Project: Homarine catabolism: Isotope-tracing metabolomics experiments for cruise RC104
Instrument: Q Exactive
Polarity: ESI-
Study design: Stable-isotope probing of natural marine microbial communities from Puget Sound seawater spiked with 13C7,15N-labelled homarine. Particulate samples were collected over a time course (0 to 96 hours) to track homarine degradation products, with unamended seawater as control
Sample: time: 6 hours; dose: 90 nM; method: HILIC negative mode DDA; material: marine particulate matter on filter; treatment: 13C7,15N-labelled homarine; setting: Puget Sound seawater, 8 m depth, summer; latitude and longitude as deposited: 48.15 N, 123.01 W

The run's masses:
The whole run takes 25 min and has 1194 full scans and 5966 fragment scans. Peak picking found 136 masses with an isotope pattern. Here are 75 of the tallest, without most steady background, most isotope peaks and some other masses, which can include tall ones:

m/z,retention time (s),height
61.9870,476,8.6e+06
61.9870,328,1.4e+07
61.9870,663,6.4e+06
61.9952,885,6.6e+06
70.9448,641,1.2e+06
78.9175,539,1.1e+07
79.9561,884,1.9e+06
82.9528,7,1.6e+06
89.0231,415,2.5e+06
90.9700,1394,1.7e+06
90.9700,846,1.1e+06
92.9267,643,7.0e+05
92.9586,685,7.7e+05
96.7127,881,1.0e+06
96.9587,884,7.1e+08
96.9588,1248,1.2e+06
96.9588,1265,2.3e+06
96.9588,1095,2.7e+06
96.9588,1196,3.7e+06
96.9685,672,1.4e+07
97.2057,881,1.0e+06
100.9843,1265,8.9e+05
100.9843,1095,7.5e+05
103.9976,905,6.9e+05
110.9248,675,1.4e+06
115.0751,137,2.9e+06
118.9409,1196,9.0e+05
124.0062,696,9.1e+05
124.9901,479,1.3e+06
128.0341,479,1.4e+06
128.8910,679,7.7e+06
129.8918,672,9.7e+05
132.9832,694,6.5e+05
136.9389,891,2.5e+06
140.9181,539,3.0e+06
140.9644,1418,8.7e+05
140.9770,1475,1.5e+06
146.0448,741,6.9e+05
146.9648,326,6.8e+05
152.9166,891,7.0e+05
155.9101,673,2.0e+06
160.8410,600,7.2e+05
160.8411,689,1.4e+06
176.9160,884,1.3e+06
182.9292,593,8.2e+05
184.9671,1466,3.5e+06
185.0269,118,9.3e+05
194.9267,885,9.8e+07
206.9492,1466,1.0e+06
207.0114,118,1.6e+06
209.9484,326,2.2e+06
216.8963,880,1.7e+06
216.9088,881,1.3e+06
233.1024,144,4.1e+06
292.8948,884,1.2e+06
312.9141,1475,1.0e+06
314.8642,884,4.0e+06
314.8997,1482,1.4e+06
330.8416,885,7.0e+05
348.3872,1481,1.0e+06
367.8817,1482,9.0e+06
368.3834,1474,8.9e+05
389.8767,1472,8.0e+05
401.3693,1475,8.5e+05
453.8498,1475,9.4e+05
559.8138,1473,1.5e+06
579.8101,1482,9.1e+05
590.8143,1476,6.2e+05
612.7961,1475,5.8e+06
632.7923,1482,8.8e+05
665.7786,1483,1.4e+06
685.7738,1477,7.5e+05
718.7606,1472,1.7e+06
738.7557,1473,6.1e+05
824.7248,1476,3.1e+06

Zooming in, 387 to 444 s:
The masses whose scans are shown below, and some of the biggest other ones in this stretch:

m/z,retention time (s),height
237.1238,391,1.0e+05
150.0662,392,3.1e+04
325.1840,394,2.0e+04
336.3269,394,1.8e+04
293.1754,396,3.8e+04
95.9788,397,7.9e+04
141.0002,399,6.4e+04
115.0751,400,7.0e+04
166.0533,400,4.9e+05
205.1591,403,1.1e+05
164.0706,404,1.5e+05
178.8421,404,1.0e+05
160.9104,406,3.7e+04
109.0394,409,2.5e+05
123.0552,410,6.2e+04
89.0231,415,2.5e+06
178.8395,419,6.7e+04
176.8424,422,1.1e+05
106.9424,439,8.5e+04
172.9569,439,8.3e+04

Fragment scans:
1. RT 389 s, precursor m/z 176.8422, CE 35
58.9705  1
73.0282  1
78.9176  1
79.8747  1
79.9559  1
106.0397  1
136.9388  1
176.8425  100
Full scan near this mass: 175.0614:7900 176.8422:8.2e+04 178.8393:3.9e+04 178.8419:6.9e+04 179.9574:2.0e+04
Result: Reads as inorganic or metal-containing ion.

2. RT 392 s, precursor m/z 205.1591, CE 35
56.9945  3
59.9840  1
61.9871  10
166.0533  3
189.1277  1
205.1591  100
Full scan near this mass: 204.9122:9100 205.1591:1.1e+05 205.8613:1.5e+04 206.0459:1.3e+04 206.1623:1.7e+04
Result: Ion formula probably C14H21O-.

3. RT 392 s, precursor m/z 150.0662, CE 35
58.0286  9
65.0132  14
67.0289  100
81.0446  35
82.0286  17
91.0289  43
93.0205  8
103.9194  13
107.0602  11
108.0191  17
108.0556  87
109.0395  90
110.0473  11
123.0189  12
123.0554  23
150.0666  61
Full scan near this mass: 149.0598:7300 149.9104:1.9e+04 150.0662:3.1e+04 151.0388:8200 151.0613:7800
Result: Mass differences fit HCN to 123.0554, C2H2O to 108.0556, C3H6 to 108.0191, HNCO to 107.0602.

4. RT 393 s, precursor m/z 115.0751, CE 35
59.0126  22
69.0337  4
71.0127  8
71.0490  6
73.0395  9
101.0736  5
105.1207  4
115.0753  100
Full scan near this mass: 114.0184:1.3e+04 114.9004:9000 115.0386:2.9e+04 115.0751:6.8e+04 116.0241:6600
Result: Mass differences fit C2H6O to 69.0337, C4H8 to 59.0126.

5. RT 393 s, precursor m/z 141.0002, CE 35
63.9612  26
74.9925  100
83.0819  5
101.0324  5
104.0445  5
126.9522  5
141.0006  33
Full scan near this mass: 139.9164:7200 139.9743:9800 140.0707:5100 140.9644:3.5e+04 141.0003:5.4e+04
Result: Reads as inorganic or metal-containing ion. A better scan would help confirm this.

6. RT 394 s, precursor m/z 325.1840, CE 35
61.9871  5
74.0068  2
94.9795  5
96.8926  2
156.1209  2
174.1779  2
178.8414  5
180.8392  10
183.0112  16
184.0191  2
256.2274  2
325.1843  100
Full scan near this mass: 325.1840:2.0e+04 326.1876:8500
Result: Ion formula probably C18H29O3S-.

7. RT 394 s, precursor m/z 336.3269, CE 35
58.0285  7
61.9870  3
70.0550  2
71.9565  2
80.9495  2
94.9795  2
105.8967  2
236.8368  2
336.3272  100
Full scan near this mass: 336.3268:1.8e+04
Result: Ion formula probably C22H42NO-. A better scan would help confirm this.

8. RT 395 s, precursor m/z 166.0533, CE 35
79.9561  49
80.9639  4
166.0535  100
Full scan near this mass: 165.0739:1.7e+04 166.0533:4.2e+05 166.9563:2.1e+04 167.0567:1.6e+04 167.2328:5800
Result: Reads as inorganic or metal-containing ion. A better scan would help confirm this.

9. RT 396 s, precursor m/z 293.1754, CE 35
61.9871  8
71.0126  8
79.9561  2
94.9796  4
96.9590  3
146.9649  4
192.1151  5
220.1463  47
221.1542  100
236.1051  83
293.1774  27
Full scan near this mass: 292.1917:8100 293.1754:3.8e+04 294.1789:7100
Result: Composition C17H25O4-; not identified further. A better scan would help confirm this.

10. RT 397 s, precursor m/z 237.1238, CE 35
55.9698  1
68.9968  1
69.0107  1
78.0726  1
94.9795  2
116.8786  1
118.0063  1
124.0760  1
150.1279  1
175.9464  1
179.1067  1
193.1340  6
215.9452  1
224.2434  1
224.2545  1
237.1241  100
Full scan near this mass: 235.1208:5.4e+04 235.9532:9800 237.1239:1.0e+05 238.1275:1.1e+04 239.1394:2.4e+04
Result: Composition C12H17N2O3-; not identified further. A better scan would help confirm this.

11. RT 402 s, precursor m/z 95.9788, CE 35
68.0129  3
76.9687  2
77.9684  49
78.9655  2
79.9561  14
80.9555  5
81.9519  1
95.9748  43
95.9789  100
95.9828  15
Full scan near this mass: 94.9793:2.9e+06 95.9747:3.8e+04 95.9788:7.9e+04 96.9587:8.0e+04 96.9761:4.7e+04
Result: Reads as inorganic or metal-containing ion.

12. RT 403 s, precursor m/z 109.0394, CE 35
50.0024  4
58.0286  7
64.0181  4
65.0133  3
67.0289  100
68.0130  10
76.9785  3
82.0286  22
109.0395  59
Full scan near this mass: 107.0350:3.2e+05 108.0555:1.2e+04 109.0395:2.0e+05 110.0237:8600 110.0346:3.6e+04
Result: Mass differences fit HCN to 82.0286, C2H2O to 67.0289.

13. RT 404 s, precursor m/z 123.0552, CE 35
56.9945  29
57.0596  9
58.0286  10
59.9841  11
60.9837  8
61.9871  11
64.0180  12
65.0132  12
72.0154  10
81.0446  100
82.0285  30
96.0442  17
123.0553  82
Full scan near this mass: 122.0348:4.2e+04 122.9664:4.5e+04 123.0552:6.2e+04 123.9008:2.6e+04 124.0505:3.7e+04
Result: Mass differences fit HCN to 96.0442, C2H2O to 81.0446.

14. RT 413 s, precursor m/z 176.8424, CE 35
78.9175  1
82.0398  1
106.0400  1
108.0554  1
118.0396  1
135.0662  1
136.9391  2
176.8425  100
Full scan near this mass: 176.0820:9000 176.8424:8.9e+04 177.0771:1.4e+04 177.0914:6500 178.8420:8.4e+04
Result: Reads as inorganic or metal-containing ion. A better scan would help confirm this.

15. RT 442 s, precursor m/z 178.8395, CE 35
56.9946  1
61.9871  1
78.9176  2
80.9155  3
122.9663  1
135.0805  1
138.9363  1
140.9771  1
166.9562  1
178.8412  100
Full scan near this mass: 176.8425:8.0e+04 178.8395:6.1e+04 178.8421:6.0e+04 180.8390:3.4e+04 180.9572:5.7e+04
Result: Reads as inorganic or metal-containing ion.

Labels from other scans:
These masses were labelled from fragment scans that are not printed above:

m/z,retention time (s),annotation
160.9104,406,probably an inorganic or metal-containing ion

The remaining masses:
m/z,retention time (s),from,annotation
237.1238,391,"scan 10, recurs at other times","probably C12H17N2O3- (perhaps background, or a peak's tail)"
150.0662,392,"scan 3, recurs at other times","unlabelled (perhaps background, or a peak's tail)"
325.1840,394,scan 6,tentatively C18H29O3S-
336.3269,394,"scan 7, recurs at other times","tentatively C22H42NO- (perhaps background, or a peak's tail)"
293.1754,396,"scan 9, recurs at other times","probably C17H25O4- (perhaps background, or a peak's tail)"
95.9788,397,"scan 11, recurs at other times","probably an inorganic or metal-containing ion (perhaps background, or a peak's tail)"
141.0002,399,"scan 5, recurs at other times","probably an inorganic or metal-containing ion (perhaps background, or a peak's tail)"
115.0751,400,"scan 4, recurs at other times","unlabelled (perhaps background, or a peak's tail)"
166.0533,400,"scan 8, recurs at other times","probably an inorganic or metal-containing ion (perhaps background, or a peak's tail)"
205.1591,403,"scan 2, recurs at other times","tentatively C14H21O- (perhaps background, or a peak's tail)"
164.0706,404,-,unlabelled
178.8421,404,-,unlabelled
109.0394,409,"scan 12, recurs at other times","unlabelled (perhaps background, or a peak's tail)"
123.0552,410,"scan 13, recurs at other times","unlabelled (perhaps background, or a peak's tail)"
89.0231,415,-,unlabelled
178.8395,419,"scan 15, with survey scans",probably an isotope peak of 176.8424
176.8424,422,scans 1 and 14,probably an inorganic or metal-containing ion
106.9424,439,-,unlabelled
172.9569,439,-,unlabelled